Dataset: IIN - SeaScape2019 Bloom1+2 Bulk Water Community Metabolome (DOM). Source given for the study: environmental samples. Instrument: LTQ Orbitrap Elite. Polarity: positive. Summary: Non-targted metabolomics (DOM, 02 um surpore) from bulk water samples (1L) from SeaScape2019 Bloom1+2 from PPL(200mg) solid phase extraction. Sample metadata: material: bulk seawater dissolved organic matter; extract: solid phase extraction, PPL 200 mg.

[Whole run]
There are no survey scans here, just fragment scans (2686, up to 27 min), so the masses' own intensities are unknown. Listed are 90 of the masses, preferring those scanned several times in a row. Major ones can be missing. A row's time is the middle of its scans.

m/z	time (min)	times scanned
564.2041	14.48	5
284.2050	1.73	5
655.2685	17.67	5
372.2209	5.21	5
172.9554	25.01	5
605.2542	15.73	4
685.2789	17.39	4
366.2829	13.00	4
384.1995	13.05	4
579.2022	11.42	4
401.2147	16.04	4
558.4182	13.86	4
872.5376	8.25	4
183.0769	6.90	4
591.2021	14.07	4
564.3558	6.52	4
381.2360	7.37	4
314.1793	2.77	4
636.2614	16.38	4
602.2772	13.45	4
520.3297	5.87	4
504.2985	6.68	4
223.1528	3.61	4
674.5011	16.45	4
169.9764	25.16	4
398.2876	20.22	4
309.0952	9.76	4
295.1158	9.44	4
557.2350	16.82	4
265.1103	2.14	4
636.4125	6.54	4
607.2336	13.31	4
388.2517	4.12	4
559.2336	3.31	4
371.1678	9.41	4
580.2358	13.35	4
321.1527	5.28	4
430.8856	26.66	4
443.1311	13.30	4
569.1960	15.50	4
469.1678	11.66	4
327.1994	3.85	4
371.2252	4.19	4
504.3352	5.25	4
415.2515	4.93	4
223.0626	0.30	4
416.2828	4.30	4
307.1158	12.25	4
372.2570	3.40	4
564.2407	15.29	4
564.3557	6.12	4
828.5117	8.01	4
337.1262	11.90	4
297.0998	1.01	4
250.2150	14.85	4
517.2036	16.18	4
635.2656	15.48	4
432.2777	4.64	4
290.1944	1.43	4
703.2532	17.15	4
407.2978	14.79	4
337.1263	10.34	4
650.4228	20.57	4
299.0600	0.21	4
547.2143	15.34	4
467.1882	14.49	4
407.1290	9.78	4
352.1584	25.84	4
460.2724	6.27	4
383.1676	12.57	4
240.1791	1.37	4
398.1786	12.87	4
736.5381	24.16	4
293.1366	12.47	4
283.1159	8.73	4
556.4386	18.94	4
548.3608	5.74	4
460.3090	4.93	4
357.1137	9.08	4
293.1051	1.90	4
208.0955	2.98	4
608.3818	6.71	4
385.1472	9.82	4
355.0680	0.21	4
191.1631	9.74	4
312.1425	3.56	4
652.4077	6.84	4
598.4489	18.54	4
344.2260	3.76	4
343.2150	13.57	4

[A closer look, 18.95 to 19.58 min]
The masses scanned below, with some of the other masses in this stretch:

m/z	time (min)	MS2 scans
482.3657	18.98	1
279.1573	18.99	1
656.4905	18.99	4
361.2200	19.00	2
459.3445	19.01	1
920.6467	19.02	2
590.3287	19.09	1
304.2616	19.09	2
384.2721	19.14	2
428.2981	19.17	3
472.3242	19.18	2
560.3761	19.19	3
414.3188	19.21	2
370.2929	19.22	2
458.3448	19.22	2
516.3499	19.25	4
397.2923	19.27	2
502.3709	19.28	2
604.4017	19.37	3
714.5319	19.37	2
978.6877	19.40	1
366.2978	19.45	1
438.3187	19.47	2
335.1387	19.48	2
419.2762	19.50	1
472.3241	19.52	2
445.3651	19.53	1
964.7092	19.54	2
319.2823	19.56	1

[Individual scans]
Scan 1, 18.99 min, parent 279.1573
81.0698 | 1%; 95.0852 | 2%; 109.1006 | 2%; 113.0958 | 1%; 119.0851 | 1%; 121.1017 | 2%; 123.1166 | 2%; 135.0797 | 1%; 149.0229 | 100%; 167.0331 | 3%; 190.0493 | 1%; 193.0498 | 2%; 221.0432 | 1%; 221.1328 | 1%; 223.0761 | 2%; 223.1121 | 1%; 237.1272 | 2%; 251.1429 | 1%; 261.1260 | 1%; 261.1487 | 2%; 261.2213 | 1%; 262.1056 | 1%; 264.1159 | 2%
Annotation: Likely formula C16H22O4 ([M+H]+, ion C16H23O4+). Class: Benzene and substituted derivatives.
Peaks:
  149.0229 C8H5O3+

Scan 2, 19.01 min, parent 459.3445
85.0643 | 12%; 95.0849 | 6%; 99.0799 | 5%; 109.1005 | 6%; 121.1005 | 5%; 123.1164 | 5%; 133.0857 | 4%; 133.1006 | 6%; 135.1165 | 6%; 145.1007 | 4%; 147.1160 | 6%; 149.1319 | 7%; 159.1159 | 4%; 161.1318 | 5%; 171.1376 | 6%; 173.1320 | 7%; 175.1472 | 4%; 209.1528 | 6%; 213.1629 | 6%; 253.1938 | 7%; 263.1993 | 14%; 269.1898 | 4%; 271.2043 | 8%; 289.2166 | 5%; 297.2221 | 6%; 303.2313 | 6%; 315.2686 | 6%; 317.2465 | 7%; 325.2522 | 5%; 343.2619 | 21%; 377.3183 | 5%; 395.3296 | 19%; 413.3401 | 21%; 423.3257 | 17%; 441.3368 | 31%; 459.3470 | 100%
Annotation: Ion formula C29H47O4+; adduct and structure open.
Peaks:
  459.3470 C29H47O4+ precursor
  413.3401 C28H45O2+ (loss of CH2O2)
  395.3296 C28H43O+ (loss of CH2O2 + H2O)
  377.3183 C28H41+
  343.2619 C23H35O2+
  325.2522 C23H33O+
  317.2465 C21H33O2+
  303.2313 C20H31O2+
  271.2043 C19H27O+
  269.1898 C19H25O+
  263.1993 C17H27O2+
  253.1938 C19H25+
  213.1629 C16H21+
  209.1528 C13H21O2+
  175.1472 C13H19+
  173.1320 C13H17+
  171.1376 C10H19O2+
  161.1318 C12H17+
  159.1159 C12H15+
  149.1319 C11H17+
  147.1160 C11H15+
  145.1007 C11H13+
  135.1165 C10H15+
  133.1006 C10H13+
  123.1164 C9H15+
  121.1005 C9H13+
  109.1005 C8H13+
  99.0799 C6H11O+
  95.0849 C7H11+
  85.0643 C5H9O+

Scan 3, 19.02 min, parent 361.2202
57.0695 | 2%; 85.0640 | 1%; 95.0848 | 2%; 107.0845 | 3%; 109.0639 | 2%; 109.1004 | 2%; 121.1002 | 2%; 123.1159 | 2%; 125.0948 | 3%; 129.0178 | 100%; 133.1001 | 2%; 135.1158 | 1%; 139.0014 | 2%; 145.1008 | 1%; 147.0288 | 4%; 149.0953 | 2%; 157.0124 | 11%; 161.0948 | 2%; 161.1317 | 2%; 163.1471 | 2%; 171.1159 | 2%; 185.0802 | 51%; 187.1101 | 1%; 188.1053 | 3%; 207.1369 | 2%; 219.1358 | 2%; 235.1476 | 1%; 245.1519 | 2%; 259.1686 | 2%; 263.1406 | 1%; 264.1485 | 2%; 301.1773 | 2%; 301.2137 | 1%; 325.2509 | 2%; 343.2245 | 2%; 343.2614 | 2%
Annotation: [M+H]+ of C18H32O7, probably Tributyl citrate, CCCCOC(=O)CC(O)(CC(=O)OCCCC)C(=O)OCCCC. Class: Carboxylic acids and derivatives.
Candidates for C18H32O7 [M+H]+, with the chance of each:
  Tributyl citrate, CCCCOC(=O)CC(O)(CC(=O)OCCCC)C(=O)OCCCC, p=80%
  tris(2-methylpropyl) 2-hydroxypropane-1,2,3-tricarboxylate, CC(C)COC(=O)CC(O)(CC(=O)OCC(C)C)C(=O)OCC(C)C, p=5%
  something else, p=15%
Peaks:
  185.0802 C9H13O4+
  157.0124 C6H5O5+
  129.0178 C5H5O4+

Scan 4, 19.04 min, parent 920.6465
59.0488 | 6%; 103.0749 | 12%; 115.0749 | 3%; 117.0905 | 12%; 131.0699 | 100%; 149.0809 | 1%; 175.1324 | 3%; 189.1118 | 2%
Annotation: Tentative composition C45H94NO17+.
Candidates for C45H90O17 [M+NH4]+, with the chance of each:
  CC(O)COC(C)COC(C)COC(C)COC(C)COC(C)COC(C)COC(C)COC(C)COC(C)COC(C)COC(C)COC(C)COC(C)COC(C)C(=O)O (in silico), p=12%
  CC(O)COC(C)COC(C)COC(C)COC(C)COC(C)COC(C)COC(C)COC(C)COC(C)COC(C)COC(C)COC(C)COC(C)COCCC(=O)O, p=5%
  something else, p=83%
Peaks:
  131.0699 C6H11O3+
  117.0905 C6H13O2+
  103.0749 C5H11O2+
  59.0488 C3H7O+

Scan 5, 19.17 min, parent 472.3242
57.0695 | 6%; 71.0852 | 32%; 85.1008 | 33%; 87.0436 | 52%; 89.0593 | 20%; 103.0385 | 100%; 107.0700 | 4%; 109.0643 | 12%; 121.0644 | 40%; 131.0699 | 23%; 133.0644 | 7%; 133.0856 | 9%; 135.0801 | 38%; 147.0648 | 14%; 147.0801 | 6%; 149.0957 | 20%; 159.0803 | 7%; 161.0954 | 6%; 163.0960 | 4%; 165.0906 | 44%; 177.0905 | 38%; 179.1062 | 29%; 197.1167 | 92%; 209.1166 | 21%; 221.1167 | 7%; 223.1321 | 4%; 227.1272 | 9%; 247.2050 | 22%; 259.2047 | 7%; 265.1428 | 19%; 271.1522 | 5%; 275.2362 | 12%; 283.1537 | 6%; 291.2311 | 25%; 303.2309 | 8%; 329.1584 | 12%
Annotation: [M+NH4]+ of C25H42O7; a weak lead is CCCCCCCCCc1ccc(OCCOCCOCCOCCOCC(=O)O)cc1 or something close to it.
Candidates for C25H42O7 [M+NH4]+, with the chance of each:
  CCCCCCCCCc1ccc(OCCOCCOCCOCCOCC(=O)O)cc1, p=21%
  CCC(C)CCC(CC)c1ccc(OCCOCCOCCOCCOCC(=O)O)cc1, p=9%
  CCCCCCC(C)(C)c1ccc(OCCOCCOCCOCCOCC(=O)O)cc1 (in silico), p=5%
  something else, p=65%
Peaks:
  329.1584 C16H25O7+
  291.2311 C19H31O2+
  283.1537 C15H23O5+
  275.2362 C19H31O+
  271.1522 C14H23O5+
  259.2047 C18H27O+
  247.2050 C17H27O+
  227.1272 C12H19O4+
  221.1167 C13H17O3+
  209.1166 C12H17O3+
  197.1167 C11H17O3+
  179.1062 C11H15O2+
  177.0905 C11H13O2+
  165.0906 C10H13O2+
  163.0960 C7H15O4+
  161.0954 C11H13O+
  159.0803 C11H11O+
  149.0957 C10H13O+
  147.0801 C10H11O+
  147.0648 C6H11O4+
  135.0801 C9H11O+
  133.0644 C9H9O+
  131.0699 C6H11O3+
  121.0644 C8H9O+
  109.0643 C7H9O+
  103.0385 C4H7O3+
  87.0436 C4H7O2+
  85.1008 C6H13+
  71.0852 C5H11+
  57.0695 C4H9+

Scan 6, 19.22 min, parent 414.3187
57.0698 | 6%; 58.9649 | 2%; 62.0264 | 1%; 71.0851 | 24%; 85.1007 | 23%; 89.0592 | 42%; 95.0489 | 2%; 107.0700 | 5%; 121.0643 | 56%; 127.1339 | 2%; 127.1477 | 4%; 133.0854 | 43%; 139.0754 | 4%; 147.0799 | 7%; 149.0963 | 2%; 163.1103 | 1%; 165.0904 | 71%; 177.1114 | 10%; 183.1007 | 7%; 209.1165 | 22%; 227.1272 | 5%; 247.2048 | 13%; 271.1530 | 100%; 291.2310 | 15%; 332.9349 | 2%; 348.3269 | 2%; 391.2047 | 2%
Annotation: Likely formula C23H40O5 ([M+NH4]+, ion C23H44NO5+).
Peaks:
  271.1530 C14H23O5+
  227.1272 C12H19O4+
  209.1165 C12H17O3+
  183.1007 C10H15O3+
  165.0904 C10H13O2+
  147.0799 C10H11O+
  139.0754 C8H11O2+
  121.0643 C8H9O+
  107.0700 C4H11O3+
  85.1007 C6H13+
  71.0851 C5H11+
  57.0698 C4H9+

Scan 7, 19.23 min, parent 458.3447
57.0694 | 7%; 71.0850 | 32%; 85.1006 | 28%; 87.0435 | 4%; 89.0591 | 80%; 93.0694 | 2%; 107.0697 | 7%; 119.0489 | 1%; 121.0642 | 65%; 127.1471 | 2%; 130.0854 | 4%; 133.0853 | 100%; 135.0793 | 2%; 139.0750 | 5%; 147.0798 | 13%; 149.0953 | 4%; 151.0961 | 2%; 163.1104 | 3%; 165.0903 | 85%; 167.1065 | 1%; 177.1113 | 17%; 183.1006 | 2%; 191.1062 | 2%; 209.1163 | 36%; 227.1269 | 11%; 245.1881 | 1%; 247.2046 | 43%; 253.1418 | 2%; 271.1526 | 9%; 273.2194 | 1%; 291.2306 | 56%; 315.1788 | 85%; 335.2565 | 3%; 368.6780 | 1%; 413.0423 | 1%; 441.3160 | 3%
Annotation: Likely formula C25H44O6 ([M+NH4]+, ion C25H48NO6+). Class: Benzene and substituted derivatives.
Candidates for C25H44O6 [M+NH4]+, with the chance of each:
  CCCCCCC(C)(C)c1ccc(OCCOCCOCCOCCOCCO)cc1, p=28%
  CCCCCCCCCc1ccc(OCCOCCOCCOCCOCCO)cc1, p=14%
  something else, p=58%
Peaks:
  315.1788 C16H27O6+
  271.1526 C14H23O5+
  247.2046 C17H27O+
  227.1269 C12H19O4+
  209.1163 C12H17O3+
  165.0903 C10H13O2+
  147.0798 C10H11O+
  139.0750 C8H11O2+
  121.0642 C8H9O+
  107.0697 C4H11O3+
  87.0435 C4H7O2+
  85.1006 C6H13+
  71.0850 C5H11+
  57.0694 C4H9+

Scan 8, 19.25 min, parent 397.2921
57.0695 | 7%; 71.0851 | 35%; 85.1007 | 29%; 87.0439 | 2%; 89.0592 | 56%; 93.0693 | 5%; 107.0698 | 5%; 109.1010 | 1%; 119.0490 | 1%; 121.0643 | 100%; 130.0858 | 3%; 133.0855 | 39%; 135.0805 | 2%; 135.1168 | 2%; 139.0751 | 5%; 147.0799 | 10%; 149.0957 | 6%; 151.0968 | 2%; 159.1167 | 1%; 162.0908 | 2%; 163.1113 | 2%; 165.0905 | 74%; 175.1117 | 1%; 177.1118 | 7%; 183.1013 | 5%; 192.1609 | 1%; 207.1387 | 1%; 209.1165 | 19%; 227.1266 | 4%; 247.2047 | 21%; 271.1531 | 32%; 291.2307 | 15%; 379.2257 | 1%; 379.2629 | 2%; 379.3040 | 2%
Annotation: Appears at about the same time as scan 6, and the two masses fit one molecule, C23H40O5, as [M+NH4]+ there and [M+H]+ here. So this ion is probably C23H41O5+.
Candidates for C23H40O5 [M+H]+, with the chance of each:
  CCCCCCC(C)(C)c1ccc(OCCOCCOCCOCCO)cc1, p=17%
  nonoxynol 4, CCCCCCCCCc1ccc(OCCOCCOCCOCCO)cc1, p=15%
  something else, p=68%
Peaks:
  291.2307 C19H31O2+
  271.1531 C14H23O5+
  247.2047 C17H27O+
  227.1266 C12H19O4+
  209.1165 C12H17O3+
  183.1013 C10H15O3+
  165.0905 C10H13O2+
  149.0957 C10H13O+
  147.0799 C10H11O+
  139.0751 C8H11O2+
  121.0643 C8H9O+
  107.0698 C4H11O3+
  93.0693 C7H9+
  85.1007 C6H13+
  71.0851 C5H11+
  57.0695 C4H9+

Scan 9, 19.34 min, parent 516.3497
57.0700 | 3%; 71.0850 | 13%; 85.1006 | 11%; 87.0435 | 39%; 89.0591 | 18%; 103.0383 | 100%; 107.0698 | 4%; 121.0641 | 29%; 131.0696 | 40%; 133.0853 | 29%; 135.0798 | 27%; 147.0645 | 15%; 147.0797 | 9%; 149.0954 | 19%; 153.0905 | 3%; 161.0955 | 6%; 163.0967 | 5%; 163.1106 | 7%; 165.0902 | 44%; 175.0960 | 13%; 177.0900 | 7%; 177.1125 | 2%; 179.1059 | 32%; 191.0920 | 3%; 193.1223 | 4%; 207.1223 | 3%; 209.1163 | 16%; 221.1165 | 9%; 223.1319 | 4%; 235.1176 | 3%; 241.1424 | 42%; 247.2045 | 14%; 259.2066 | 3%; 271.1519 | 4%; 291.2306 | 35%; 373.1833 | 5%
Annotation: [M+NH4]+ of C27H46O8; a weak lead is CCCCCCCCCc1ccc(OCCOCCOCCOCCOCCOCC(=O)O)cc1 or something close to it.
Candidates for C27H46O8 [M+NH4]+, with the chance of each:
  CCCCCCCCCc1ccc(OCCOCCOCCOCCOCCOCC(=O)O)cc1, p=42%
  CCC(C)CCC(CC)c1ccc(OCCOCCOCCOCCOCCOCC(=O)O)cc1, p=8%
  something else, p=50%
Peaks:
  373.1833 C18H29O8+
  291.2306 C19H31O2+
  247.2045 C17H27O+
  241.1424 C13H21O4+
  221.1165 C13H17O3+
  209.1163 C12H17O3+
  179.1059 C11H15O2+
  177.0900 C11H13O2+
  175.0960 C8H15O4+
  165.0902 C10H13O2+
  163.1106 C11H15O+
  163.0967 C7H15O4+
  161.0955 C11H13O+
  149.0954 C10H13O+
  147.0797 C10H11O+
  147.0645 C6H11O4+
  135.0798 C9H11O+
  131.0696 C6H11O3+
  121.0641 C8H9O+
  107.0698 C4H11O3+
  103.0383 C4H7O3+
  87.0435 C4H7O2+
  85.1006 C6H13+
  71.0850 C5H11+

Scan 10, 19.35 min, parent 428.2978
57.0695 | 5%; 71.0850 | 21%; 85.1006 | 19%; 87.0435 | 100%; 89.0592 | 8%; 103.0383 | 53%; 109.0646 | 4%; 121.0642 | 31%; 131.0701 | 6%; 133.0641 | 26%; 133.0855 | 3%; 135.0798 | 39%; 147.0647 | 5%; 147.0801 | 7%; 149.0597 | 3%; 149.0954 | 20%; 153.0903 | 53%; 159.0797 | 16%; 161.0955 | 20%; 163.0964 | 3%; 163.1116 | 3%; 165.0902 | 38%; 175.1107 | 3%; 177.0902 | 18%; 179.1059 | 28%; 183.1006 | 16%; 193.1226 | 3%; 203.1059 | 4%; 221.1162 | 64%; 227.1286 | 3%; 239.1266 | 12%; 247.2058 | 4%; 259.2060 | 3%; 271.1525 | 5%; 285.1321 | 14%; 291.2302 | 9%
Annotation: [M+NH4]+ of C23H38O6; a weak lead is 2-[2-[2-[2-(4-nonylphenoxy)ethoxy]ethoxy]ethoxy]acetic acid, CCCCCCCCCc1ccc(OCCOCCOCCOCC(=O)O)cc1 or something close to it.
Candidates for C23H38O6 [M+NH4]+, with the chance of each:
  2-[2-[2-[2-(4-nonylphenoxy)ethoxy]ethoxy]ethoxy]acetic acid, CCCCCCCCCc1ccc(OCCOCCOCCOCC(=O)O)cc1, p=11%
  CCC(C)CCC(CC)c1ccc(OCCOCCOCCOCC(=O)O)cc1, p=8%
  something else, p=81%
Peaks:
  291.2302 C19H31O2+
  285.1321 C14H21O6+
  271.1525 C14H23O5+
  239.1266 C13H19O4+
  221.1162 C13H17O3+
  203.1059 C13H15O2+
  183.1006 C10H15O3+
  179.1059 C11H15O2+
  177.0902 C11H13O2+
  165.0902 C10H13O2+
  161.0955 C11H13O+
  159.0797 C11H11O+
  153.0903 C9H13O2+
  149.0954 C10H13O+
  147.0801 C10H11O+
  147.0647 C6H11O4+
  135.0798 C9H11O+
  133.0641 C9H9O+
  131.0701 C6H11O3+
  121.0642 C8H9O+
  103.0383 C4H7O3+
  87.0435 C4H7O2+
  85.1006 C6H13+
  71.0850 C5H11+
  57.0695 C4H9+

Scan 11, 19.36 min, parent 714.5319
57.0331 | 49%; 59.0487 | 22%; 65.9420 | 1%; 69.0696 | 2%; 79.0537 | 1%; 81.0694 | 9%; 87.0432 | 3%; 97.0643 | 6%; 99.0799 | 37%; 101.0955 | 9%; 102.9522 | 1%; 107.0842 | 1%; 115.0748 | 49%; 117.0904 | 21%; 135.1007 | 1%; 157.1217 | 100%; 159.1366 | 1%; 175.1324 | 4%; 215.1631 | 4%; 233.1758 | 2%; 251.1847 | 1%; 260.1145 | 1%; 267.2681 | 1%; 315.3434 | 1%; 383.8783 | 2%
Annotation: Tentative composition C36H76NO12+.
Candidates for C36H72O12 [M+NH4]+, with the chance of each:
  C=CCOCC(C)OCC(C)OCC(C)OCC(C)OCC(C)OCC(C)OCC(C)OCC(C)OCC(C)OCC(C)OCC(C)O (in silico), p=14%
  something else, p=86%
Peaks:
  175.1324 C9H19O3+
  157.1217 C9H17O2+
  117.0904 C6H13O2+
  115.0748 C6H11O2+
  101.0955 C6H13O+
  99.0799 C6H11O+
  97.0643 C6H9O+
  81.0694 C6H9+
  59.0487 C3H7O+
  57.0331 C3H5O+

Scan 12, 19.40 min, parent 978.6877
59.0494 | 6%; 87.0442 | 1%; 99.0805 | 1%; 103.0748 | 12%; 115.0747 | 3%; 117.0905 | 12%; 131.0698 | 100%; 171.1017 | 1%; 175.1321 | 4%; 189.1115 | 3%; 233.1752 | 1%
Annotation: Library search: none. Formula: undetermined. By mass alone: 131.0698 C6H11O3+, 117.0905 C6H13O2+, 103.0748 C5H11O2+, 59.0494 C3H7O+.

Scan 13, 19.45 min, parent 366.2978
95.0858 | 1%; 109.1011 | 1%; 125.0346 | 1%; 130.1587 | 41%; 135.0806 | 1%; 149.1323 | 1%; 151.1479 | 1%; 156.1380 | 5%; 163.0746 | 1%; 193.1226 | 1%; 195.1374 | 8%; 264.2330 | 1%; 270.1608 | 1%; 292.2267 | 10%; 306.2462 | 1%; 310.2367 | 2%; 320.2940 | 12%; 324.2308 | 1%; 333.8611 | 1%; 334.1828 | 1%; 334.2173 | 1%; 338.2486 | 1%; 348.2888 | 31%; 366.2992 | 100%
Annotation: Likely formula C22H39NO3 ([M+H]+, ion C22H40NO3+).
Peaks:
  366.2992 C22H40NO3+ precursor
  348.2888 C22H38NO2+ (loss of H2O)
  320.2940 C21H38NO+ (loss of CH2O2)
  310.2367 C18H32NO3+ (loss of C4H8)
  292.2267 C18H30NO2+ (loss of C4H10O)
  195.1374 C12H19O2+
  156.1380 C9H18NO+
  130.1587 C8H20N+

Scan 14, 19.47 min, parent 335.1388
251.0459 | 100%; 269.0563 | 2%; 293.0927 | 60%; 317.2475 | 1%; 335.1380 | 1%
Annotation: Likely formula C18H23O4P ([M+H]+, ion C18H24O4P+).
Candidates for C18H23O4P [M+H]+, with the chance of each:
  bis(2-propan-2-ylphenyl) hydrogen phosphate, CC(C)c1ccccc1OP(=O)(O)Oc1ccccc1C(C)C, p=6%
  bis(4-propan-2-ylphenyl) hydrogen phosphate, CC(C)c1ccc(OP(=O)(O)Oc2ccc(C(C)C)cc2)cc1, p=6%
  bis(3-propan-2-ylphenyl) hydrogen phosphate, CC(C)c1cccc(OP(=O)(O)Oc2cccc(C(C)C)c2)c1, p=6%
  something else, p=82%
Peaks:
  335.1380 C18H24O4P+ precursor
  293.0927 C15H18O4P+ (loss of C3H6)
  251.0459 C12H12O4P+ (loss of C6H12)

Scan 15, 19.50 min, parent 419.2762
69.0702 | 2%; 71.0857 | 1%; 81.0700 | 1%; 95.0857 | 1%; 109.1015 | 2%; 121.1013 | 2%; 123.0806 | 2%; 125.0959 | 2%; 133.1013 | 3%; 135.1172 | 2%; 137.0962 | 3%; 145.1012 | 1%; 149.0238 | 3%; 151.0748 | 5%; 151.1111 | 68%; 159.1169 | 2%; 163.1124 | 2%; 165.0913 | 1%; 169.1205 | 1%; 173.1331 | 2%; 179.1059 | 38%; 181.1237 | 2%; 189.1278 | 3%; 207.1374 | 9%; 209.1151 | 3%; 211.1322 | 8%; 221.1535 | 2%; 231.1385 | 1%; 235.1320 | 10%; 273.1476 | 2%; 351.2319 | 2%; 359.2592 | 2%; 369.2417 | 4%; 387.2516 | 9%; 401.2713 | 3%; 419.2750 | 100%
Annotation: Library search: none. Tentative formulas, best first: C25H39O5+, score 0.59. Top candidate: [M+H]+ of C25H38O5. If C25H39O5+: assigned product ions: 387.2516 C24H35O4+, 369.2417 C24H33O3+, 235.1320 C14H19O3+, 211.1322 C12H19O3+, 207.1374 C13H19O2+, 179.1059 C11H15O2+, 151.1111 C10H15O+, 151.0748 C9H11O2+, 133.1013 C10H13+. Mass differences fit CH4O to 387.2516.

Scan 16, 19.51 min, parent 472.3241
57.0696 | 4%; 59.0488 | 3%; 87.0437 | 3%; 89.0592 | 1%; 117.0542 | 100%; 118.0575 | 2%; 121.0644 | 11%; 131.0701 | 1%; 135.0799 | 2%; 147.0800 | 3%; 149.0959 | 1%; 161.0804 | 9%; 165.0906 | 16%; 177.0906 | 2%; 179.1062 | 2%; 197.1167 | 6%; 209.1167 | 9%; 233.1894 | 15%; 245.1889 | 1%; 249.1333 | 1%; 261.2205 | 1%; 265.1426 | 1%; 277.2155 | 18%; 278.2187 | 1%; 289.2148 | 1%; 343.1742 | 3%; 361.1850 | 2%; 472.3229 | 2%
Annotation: Likely formula C25H42O7 ([M+NH4]+, ion C25H46NO7+). Class: Benzene and substituted derivatives.
Candidates for C25H42O7 [M+NH4]+, with the chance of each:
  COC(=O)COCCOCCOCCOCCOc1ccc(C(C)(C)CC(C)(C)C)cc1 (in silico), p=21%
  CCCCCCCCc1ccc(OCCOCCOCCOCCOCC(=O)OC)cc1, p=4%
  something else, p=75%
Peaks:
  472.3229 C25H46NO7+ precursor
  277.2155 C18H29O2+
  233.1894 C16H25O+
  209.1167 C12H17O3+
  197.1167 C11H17O3+
  165.0906 C10H13O2+
  161.0804 C7H13O4+
  121.0644 C8H9O+
  117.0542 C5H9O3+

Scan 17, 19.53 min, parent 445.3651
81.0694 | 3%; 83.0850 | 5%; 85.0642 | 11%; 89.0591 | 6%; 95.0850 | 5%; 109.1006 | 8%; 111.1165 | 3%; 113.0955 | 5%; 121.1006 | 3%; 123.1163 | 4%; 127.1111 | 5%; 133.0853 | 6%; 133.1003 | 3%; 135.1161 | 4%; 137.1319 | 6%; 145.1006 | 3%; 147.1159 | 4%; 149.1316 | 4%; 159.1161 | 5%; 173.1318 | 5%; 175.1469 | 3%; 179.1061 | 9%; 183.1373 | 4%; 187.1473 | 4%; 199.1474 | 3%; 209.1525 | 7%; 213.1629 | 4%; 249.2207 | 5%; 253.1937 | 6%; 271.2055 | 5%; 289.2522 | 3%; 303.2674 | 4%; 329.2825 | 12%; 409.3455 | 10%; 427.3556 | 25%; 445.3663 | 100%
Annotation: Ion formula C29H49O3+; adduct and structure open.
Peaks:
  445.3663 C29H49O3+ precursor
  427.3556 C29H47O2+ (loss of H2O)
  409.3455 C29H45O+ (loss of 2 H2O)
  329.2825 C23H37O+
  303.2674 C21H35O+
  289.2522 C20H33O+
  271.2055 C19H27O+
  249.2207 C17H29O+
  213.1629 C16H21+
  209.1525 C13H21O2+
  199.1474 C15H19+
  187.1473 C14H19+
  183.1373 C11H19O2+
  179.1061 C11H15O2+
  175.1469 C13H19+
  173.1318 C13H17+
  159.1161 C12H15+
  149.1316 C11H17+
  147.1159 C11H15+
  145.1006 C11H13+
  137.1319 C10H17+
  135.1161 C10H15+
  133.1003 C10H13+
  127.1111 C8H15O+
  123.1163 C9H15+
  121.1006 C9H13+
  113.0955 C7H13O+
  111.1165 C8H15+
  109.1006 C8H13+
  95.0850 C7H11+
  85.0642 C5H9O+
  83.0850 C6H11+
  81.0694 C6H9+

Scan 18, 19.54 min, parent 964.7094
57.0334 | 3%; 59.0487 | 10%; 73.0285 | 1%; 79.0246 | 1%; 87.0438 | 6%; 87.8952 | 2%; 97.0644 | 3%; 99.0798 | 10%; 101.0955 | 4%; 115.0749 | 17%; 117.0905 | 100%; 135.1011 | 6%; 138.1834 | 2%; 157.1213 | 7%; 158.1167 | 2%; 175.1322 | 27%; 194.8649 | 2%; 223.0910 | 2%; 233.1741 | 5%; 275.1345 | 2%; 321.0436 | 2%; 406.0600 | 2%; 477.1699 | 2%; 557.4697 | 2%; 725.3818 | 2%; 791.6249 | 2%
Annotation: [M+NH4]+ of C48H98O17, probably CC(O)COC(C)COC(C)COC(C)COC(C)COC(C)COC(C)COC(C)COC(C)COC(C)COC(C)COC(C)COC(C)COC(C)COC(C)COC(C)CO. Class: Organooxygen compounds.
Candidates for C48H98O17 [M+NH4]+, with the chance of each:
  CC(O)COC(C)COC(C)COC(C)COC(C)COC(C)COC(C)COC(C)COC(C)COC(C)COC(C)COC(C)COC(C)COC(C)COC(C)COC(C)CO, p=74%
  something else, p=26%
Peaks:
  233.1741 C12H25O4+
  175.1322 C9H19O3+
  157.1213 C9H17O2+
  135.1011 C6H15O3+
  117.0905 C6H13O2+
  115.0749 C6H11O2+
  99.0798 C6H11O+
  87.0438 C4H7O2+
  59.0487 C3H7O+

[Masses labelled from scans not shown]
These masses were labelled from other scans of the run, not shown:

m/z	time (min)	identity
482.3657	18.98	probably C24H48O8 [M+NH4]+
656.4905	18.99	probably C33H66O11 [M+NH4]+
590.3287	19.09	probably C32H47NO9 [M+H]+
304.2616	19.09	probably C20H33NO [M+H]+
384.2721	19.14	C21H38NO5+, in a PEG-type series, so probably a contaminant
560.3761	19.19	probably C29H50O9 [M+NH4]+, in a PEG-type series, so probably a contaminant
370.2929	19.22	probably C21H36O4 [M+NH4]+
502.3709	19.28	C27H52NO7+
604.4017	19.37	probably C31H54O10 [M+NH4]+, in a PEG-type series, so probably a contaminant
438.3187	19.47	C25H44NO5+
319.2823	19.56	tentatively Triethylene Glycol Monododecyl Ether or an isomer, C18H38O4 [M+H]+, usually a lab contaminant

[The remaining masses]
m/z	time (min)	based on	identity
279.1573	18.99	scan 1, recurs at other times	probably C16H22O4 [M+H]+ (perhaps background, or a peak's tail)
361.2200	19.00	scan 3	likely Tributyl citrate, C18H32O7 [M+H]+, usually a lab contaminant
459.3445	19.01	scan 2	C29H47O4+
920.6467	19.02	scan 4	tentatively C45H94NO17+
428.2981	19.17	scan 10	tentatively 2-[2-[2-[2-(4-nonylphenoxy)ethoxy]ethoxy]ethoxy]acetic acid or an isomer, C23H38O6 [M+NH4]+, usually a lab contaminant
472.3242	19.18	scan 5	tentatively CCCCCCCCCc1ccc(OCCOCCOCCOCCOCC(=O)O)cc1 or an isomer, C25H42O7 [M+NH4]+, usually a lab contaminant
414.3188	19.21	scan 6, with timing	probably [M+NH4]+ of the molecule that gives 397.2923 (C23H40O5)
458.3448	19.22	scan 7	probably C25H44O6 [M+NH4]+
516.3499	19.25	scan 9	tentatively CCCCCCCCCc1ccc(OCCOCCOCCOCCOCCOCC(=O)O)cc1 or an isomer, C27H46O8 [M+NH4]+, usually a lab contaminant
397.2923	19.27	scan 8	probably C23H40O5 [M+H]+
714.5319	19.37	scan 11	tentatively C36H76NO12+
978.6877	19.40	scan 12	not assigned
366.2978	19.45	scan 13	probably C22H39NO3 [M+H]+
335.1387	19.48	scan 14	probably C18H23O4P [M+H]+
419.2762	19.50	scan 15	not assigned
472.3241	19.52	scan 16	probably C25H42O7 [M+NH4]+, in a PEG-type series, so probably a contaminant
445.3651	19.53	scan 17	C29H49O3+
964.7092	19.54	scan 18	likely CC(O)COC(C)COC(C)COC(C)COC(C)COC(C)COC(C)COC(C)COC(C)COC(C)COC(C)COC(C)COC(C)COC(C)COC(C)COC(C)CO, C48H98O17 [M+NH4]+, usually a lab contaminant

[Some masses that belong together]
- At 19.27 min, 2 masses probably come from one molecule, C23H40O5: 397.2923 [M+H]+ and 414.3188 [M+NH4]+.